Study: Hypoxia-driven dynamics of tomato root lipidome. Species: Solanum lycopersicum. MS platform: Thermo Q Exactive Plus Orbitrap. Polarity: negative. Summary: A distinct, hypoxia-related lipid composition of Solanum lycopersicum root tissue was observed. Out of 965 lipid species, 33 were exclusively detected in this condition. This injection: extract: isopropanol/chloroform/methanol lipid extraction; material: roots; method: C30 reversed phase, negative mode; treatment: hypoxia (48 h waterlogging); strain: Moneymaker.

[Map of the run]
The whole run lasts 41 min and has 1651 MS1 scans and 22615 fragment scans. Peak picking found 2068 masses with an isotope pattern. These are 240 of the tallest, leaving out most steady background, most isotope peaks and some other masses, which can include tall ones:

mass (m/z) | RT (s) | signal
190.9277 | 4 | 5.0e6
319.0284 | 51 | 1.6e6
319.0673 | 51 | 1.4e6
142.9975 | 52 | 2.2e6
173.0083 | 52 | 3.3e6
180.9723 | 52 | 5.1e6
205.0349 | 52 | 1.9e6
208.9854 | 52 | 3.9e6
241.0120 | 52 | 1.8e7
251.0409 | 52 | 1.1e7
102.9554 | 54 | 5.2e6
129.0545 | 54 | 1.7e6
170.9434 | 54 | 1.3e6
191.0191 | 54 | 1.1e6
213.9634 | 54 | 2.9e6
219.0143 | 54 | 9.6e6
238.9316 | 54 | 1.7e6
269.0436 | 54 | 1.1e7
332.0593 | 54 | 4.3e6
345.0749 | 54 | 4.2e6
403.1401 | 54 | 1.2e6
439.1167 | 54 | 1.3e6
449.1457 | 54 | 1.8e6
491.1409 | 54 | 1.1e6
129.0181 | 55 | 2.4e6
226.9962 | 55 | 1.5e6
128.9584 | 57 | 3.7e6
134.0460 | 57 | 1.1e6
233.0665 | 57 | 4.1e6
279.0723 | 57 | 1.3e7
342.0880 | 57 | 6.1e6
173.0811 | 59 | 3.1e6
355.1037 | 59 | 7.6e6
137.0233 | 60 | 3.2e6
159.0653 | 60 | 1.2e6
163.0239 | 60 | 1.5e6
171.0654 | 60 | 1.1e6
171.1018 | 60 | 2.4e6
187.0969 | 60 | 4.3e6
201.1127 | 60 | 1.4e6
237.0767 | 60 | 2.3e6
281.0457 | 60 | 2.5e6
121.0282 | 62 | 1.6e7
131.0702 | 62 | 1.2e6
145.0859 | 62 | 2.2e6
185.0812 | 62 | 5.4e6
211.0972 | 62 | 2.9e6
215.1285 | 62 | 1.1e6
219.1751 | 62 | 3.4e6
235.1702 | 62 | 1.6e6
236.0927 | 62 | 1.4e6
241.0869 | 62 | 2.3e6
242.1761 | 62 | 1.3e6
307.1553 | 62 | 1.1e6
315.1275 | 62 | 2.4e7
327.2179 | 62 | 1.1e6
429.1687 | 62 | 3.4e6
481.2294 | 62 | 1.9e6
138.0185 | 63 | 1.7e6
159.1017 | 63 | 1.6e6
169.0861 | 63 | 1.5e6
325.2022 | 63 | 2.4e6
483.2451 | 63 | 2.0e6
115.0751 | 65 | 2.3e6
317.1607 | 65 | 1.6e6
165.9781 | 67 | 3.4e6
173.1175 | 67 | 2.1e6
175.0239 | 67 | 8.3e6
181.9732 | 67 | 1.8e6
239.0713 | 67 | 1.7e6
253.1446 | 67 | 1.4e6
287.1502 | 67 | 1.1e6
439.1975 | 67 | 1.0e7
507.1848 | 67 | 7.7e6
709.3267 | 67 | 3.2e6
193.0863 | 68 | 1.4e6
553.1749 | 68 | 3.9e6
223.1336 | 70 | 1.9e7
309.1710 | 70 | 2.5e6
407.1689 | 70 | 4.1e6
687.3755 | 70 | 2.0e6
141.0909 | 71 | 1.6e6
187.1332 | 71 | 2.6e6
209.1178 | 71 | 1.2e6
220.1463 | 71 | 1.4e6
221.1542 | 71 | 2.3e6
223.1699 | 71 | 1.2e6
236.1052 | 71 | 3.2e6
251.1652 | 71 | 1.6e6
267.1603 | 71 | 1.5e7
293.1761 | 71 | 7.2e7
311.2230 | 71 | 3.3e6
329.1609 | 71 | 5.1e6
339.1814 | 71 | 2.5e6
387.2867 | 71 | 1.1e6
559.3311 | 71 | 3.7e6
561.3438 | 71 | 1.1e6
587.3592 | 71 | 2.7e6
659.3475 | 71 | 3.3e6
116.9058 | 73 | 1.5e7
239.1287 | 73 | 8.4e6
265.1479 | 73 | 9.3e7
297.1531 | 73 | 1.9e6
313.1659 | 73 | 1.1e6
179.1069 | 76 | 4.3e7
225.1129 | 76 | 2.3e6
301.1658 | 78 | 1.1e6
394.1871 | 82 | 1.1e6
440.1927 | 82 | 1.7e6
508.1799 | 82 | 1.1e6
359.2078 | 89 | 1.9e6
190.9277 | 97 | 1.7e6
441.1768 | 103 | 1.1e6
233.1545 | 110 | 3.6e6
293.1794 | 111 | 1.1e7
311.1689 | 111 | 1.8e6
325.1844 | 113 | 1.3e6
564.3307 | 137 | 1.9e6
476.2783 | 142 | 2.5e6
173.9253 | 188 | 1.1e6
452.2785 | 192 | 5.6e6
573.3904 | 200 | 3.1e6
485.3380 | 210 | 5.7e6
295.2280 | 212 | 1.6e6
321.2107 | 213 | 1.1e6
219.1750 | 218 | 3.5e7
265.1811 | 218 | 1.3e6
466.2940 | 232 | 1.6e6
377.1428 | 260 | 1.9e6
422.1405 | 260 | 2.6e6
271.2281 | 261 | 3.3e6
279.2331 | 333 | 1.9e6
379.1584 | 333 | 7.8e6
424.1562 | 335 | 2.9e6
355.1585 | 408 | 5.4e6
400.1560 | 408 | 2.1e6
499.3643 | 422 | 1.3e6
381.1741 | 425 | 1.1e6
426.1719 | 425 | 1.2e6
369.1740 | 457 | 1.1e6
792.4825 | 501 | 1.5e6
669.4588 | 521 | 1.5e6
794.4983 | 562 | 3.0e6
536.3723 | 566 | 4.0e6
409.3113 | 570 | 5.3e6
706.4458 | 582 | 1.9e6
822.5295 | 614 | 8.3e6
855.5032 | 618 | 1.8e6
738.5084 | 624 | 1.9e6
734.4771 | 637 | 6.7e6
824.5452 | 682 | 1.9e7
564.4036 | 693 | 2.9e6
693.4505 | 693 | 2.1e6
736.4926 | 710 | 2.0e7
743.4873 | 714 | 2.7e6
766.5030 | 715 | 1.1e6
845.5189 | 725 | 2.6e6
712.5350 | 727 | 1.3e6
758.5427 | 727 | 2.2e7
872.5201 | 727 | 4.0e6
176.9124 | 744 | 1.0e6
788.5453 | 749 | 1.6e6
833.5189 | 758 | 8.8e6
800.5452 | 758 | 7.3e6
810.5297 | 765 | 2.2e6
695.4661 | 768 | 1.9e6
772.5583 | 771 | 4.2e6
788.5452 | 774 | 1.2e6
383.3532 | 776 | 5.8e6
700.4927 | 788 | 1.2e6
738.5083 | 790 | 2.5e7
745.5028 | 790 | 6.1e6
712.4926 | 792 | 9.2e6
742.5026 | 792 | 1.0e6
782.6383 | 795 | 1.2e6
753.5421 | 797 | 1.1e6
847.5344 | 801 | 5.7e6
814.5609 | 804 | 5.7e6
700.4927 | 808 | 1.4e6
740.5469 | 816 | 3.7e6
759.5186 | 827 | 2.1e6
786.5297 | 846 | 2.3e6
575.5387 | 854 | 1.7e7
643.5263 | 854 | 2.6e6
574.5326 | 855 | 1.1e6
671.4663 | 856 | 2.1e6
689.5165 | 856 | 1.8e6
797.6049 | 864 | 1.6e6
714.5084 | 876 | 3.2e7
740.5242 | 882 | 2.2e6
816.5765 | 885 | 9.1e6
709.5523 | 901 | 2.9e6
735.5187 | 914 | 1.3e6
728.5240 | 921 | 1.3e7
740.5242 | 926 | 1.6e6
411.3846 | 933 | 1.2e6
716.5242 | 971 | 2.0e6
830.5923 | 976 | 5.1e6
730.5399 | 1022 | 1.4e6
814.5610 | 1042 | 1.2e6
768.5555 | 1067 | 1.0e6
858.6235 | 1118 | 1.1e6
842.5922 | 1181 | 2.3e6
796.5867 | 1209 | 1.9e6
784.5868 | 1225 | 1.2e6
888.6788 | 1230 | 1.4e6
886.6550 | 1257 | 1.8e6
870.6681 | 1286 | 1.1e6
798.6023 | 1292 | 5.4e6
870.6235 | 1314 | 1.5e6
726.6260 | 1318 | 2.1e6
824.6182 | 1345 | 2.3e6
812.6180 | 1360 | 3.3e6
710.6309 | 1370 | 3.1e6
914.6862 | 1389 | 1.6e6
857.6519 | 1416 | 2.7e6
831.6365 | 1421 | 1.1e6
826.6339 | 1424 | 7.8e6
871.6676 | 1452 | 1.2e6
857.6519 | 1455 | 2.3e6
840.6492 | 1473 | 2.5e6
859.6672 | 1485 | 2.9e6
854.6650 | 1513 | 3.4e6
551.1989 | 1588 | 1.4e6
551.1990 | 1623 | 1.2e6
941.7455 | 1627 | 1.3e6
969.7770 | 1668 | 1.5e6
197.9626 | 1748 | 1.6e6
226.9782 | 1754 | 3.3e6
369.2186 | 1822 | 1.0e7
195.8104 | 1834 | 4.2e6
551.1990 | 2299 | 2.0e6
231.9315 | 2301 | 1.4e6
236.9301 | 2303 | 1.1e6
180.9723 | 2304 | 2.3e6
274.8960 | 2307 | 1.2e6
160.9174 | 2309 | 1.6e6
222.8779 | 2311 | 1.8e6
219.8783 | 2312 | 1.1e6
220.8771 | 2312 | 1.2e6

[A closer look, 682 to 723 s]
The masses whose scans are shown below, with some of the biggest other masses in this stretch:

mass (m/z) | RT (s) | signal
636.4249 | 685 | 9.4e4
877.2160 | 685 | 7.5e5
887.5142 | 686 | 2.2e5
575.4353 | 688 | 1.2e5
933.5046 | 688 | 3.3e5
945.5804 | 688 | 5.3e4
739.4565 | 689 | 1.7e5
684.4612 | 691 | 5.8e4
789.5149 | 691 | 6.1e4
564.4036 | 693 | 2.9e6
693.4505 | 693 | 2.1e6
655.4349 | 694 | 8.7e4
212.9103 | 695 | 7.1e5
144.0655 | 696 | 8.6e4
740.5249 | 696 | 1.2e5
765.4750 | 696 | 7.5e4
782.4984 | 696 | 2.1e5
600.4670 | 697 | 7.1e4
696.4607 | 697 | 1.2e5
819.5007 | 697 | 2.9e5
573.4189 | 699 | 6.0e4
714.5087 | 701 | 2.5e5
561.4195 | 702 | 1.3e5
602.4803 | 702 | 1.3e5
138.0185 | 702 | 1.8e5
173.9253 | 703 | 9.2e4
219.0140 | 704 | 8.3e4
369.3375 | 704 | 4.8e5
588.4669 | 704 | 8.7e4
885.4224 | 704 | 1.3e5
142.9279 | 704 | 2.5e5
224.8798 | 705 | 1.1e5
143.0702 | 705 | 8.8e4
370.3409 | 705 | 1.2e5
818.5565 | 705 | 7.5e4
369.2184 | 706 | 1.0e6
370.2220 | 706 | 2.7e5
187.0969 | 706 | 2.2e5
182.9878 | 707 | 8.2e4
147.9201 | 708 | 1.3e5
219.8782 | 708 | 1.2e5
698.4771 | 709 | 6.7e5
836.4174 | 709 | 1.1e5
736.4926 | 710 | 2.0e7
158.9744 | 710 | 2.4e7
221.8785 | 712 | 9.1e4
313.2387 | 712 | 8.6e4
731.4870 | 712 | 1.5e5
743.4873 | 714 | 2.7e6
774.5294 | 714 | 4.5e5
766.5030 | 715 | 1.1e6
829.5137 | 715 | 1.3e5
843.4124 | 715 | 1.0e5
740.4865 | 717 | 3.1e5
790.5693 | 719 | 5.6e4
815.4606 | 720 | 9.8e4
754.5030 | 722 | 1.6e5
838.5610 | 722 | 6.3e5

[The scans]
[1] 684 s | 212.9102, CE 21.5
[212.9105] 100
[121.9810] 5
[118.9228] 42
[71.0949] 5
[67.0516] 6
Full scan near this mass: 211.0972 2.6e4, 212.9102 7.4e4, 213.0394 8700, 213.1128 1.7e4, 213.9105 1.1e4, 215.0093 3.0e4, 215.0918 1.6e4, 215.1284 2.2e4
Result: Reads as inorganic or metal-containing ion. (p = 0.65)

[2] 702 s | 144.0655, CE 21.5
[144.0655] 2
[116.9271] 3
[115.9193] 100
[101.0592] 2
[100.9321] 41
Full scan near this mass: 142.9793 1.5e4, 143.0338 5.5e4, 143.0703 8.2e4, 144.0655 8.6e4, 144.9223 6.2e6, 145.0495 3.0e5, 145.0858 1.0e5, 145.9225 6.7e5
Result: Reads as inorganic or metal-containing ion. (p = 0.80)

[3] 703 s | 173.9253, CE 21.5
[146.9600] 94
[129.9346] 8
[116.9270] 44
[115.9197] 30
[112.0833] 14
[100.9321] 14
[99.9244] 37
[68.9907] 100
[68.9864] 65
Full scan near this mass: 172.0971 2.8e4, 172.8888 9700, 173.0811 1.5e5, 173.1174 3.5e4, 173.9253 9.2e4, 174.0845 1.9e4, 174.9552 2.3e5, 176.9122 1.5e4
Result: Reads as inorganic or metal-containing ion. (p = 0.80)

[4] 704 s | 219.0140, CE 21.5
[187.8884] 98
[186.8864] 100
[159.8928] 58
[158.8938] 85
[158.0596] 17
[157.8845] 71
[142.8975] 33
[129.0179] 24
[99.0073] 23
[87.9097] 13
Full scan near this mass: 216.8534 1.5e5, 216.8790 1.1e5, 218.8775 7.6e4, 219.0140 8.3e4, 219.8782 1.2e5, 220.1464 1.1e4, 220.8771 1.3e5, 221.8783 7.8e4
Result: Reads as inorganic or metal-containing ion. (p = 0.80)

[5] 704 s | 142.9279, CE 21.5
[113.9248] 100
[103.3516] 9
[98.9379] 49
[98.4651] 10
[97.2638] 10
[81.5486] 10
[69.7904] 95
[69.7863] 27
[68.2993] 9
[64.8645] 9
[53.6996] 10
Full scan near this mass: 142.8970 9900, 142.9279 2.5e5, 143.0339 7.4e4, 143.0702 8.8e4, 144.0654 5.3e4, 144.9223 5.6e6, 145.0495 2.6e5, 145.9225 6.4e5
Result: Reads as inorganic or metal-containing ion. This scan alone may not settle the call. (p = 0.78)

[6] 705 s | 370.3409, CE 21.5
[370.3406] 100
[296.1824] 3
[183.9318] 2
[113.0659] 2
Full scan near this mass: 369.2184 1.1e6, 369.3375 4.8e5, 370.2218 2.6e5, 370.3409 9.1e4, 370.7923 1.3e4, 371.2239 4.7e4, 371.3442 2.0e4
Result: Composition C23H45O3-; not identified further. The selected precursor is its M+1 isotope peak. The spectrum may be mixed.

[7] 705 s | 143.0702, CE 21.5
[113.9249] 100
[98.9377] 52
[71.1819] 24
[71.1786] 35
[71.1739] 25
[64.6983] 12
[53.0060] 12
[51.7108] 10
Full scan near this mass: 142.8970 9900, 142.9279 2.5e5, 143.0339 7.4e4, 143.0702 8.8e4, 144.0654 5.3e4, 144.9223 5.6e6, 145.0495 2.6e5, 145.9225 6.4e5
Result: Reads as inorganic or metal-containing ion. This scan alone may not settle the call. (p = 0.78) The spectrum may be mixed.

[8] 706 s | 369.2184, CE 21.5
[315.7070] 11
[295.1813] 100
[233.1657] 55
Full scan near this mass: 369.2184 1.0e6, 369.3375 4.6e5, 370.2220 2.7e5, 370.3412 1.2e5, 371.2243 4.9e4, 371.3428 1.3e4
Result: Best ion formula, uncertain: C22H29N2O3-. (p = 0.57).
Assigned peaks:
  295.1813 C19H23N2O- (C3H6O2 lost)
  233.1657 C14H21N2O-

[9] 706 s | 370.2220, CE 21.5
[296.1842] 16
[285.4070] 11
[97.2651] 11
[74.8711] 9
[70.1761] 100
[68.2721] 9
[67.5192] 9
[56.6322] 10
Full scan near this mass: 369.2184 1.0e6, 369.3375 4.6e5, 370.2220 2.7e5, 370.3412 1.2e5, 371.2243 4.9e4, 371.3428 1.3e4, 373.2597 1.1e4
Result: Best ion formula, uncertain: C22H29N2O3-. The selected precursor is its M+1 isotope peak.

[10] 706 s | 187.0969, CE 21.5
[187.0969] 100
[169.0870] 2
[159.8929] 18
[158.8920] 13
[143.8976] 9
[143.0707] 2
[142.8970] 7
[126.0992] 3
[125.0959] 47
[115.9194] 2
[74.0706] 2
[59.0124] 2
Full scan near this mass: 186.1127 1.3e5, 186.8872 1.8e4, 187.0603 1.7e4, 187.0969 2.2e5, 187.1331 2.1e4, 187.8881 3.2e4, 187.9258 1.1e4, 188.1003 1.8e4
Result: Reads as inorganic or metal-containing ion. This scan alone may not settle the call. (p = 0.78)

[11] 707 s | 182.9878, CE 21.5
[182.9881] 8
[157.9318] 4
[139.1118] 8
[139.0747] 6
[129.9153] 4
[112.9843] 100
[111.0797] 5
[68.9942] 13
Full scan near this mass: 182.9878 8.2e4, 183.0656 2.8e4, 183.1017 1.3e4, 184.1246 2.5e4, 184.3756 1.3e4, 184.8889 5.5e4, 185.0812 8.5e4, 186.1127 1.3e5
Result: Reads as inorganic or metal-containing ion. This scan alone may not settle the call. (p = 0.78)

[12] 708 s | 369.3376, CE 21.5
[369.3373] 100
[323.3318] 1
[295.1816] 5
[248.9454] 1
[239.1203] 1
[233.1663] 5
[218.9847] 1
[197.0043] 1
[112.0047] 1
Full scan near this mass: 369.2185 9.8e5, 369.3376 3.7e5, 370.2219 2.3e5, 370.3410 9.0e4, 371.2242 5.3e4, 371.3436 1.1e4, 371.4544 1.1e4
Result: Best ion formula, uncertain: C23H45O3-. The spectrum may be mixed.

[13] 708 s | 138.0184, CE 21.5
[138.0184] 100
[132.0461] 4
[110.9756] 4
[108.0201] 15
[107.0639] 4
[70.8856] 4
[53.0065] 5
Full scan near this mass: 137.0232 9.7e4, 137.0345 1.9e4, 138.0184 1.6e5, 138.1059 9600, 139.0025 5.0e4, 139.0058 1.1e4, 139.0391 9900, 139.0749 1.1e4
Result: Reads as inorganic or metal-containing ion. This scan alone may not settle the call. (p = 0.78)

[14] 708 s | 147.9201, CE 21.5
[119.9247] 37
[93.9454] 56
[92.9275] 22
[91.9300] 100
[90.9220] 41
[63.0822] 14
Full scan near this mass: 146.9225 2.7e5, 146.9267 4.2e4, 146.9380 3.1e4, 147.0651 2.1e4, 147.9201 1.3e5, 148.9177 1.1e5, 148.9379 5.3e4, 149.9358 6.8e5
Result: Reads as inorganic or metal-containing ion. (p = 0.80)

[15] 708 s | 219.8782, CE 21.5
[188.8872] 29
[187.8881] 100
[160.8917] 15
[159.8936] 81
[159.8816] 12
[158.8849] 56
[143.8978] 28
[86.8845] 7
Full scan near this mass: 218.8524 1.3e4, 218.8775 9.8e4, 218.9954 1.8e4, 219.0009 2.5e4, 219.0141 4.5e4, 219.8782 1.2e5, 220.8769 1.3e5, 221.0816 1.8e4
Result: Reads as inorganic or metal-containing ion. (p = 0.80)

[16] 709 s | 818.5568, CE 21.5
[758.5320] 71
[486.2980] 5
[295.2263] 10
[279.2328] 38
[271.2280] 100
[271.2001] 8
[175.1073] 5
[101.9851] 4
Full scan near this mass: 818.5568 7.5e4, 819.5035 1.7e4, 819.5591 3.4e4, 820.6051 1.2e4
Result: Best ion formula, uncertain: C43H81NO11P-. (p = 0.74). Class: Glycerophospholipids.
Assigned peaks:
  758.5320 C41H77NO9P- (C2H4O2 lost)
  486.2980 C25H45NO6P-
  279.2328 C18H31O2-
  271.2280 C16H31O3-

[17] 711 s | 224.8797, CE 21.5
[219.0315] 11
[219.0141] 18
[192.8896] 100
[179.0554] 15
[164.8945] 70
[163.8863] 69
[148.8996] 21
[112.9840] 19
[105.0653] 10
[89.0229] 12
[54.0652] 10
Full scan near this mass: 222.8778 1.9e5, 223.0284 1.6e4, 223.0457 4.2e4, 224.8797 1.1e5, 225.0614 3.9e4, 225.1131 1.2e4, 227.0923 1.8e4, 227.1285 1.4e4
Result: Reads as inorganic or metal-containing ion. (p = 0.80)

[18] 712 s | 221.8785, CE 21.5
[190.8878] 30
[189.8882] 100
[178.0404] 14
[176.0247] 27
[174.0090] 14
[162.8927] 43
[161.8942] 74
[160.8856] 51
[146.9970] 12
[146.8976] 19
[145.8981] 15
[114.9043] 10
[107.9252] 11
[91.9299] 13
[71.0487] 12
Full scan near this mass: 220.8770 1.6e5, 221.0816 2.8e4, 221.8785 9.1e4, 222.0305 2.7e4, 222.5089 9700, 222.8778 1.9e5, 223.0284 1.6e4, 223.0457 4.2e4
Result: Reads as inorganic or metal-containing ion. (p = 0.80)

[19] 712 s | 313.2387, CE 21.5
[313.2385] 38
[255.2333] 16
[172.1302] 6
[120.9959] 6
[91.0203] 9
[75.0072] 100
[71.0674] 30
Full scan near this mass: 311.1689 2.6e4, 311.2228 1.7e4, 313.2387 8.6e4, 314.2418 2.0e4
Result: Ion C18H33O4-, likely [M-H]- of C18H34O4; structure open. Much of the strong signal is not assigned to this ion.

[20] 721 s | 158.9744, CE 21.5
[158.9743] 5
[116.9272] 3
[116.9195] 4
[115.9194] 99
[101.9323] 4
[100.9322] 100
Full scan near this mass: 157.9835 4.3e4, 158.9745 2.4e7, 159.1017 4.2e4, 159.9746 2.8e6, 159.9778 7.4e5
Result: Reads as inorganic or metal-containing ion. (p = 0.80)

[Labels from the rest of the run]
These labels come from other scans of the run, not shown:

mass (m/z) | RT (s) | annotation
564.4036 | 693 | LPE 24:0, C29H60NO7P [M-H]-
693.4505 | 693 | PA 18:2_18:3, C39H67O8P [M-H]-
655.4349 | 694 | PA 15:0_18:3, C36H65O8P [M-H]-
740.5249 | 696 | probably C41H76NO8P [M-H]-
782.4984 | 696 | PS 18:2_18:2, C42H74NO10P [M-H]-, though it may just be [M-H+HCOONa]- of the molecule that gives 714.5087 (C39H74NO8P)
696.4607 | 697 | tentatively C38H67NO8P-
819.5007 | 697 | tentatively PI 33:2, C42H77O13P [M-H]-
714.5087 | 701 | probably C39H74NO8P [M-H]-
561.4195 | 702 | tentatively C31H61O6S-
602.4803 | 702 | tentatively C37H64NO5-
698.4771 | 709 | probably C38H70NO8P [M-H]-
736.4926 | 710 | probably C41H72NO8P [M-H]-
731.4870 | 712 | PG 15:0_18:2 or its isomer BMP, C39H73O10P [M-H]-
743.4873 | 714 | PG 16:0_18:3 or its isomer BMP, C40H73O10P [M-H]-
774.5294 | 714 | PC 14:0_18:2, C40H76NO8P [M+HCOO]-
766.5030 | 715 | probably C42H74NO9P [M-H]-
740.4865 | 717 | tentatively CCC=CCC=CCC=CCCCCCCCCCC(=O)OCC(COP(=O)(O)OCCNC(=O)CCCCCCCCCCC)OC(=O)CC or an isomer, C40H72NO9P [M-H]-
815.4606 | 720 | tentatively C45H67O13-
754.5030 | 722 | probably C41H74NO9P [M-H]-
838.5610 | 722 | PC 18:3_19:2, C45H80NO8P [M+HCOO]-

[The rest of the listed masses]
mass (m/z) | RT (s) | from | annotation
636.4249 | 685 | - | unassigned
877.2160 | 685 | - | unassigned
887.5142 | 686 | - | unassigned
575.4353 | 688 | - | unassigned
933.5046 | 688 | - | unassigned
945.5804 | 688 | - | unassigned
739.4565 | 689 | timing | probably [M+HCOO]- of the molecule that gives 693.4505 (PA 18:2_18:3)
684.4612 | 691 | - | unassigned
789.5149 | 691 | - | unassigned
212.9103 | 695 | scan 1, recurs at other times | probably an inorganic or metal-containing ion (perhaps background, or a peak's tail)
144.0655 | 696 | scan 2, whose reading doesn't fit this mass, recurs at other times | unassigned (perhaps background, or a peak's tail)
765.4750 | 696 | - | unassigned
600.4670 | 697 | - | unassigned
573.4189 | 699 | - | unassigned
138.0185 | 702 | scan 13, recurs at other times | probably an inorganic or metal-containing ion (perhaps background, or a peak's tail)
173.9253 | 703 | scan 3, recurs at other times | probably an inorganic or metal-containing ion (perhaps background, or a peak's tail)
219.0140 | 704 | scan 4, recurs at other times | probably an inorganic or metal-containing ion (perhaps background, or a peak's tail)
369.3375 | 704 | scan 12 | tentatively C23H45O3- (the spectrum may be mixed)
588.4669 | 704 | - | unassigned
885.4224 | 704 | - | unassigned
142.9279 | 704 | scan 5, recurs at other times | probably an inorganic or metal-containing ion (perhaps background, or a peak's tail)
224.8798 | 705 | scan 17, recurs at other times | probably an inorganic or metal-containing ion (perhaps background, or a peak's tail)
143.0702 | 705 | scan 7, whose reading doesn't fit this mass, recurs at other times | unassigned (perhaps background, or a peak's tail)
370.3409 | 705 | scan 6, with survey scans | probably an isotope peak of 369.3375
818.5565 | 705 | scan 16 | tentatively C43H81NO11P-
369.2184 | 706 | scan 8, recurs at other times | tentatively C22H29N2O3- (perhaps background, or a peak's tail)
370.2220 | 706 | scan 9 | perhaps an isotope peak of C22H29N2O3-
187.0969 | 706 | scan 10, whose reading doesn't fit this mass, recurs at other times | unassigned (perhaps background, or a peak's tail)
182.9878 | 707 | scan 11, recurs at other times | probably an inorganic or metal-containing ion (perhaps background, or a peak's tail)
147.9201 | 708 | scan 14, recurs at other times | probably an inorganic or metal-containing ion (perhaps background, or a peak's tail)
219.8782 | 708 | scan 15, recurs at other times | probably an inorganic or metal-containing ion (perhaps background, or a peak's tail)
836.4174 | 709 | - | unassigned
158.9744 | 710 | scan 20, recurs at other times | probably an inorganic or metal-containing ion (perhaps background, or a peak's tail)
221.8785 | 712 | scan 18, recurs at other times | probably an inorganic or metal-containing ion (perhaps background, or a peak's tail)
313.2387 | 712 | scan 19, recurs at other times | probably C18H34O4 [M-H]- (the spectrum may be mixed) (perhaps background, or a peak's tail)
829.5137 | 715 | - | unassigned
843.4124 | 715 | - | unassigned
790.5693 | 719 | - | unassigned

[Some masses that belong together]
- At 693 s, 2 masses probably come from one molecule, PA 18:2_18:3 (C39H67O8P): 693.4505 [M-H]- and 739.4565 [M+HCOO]-.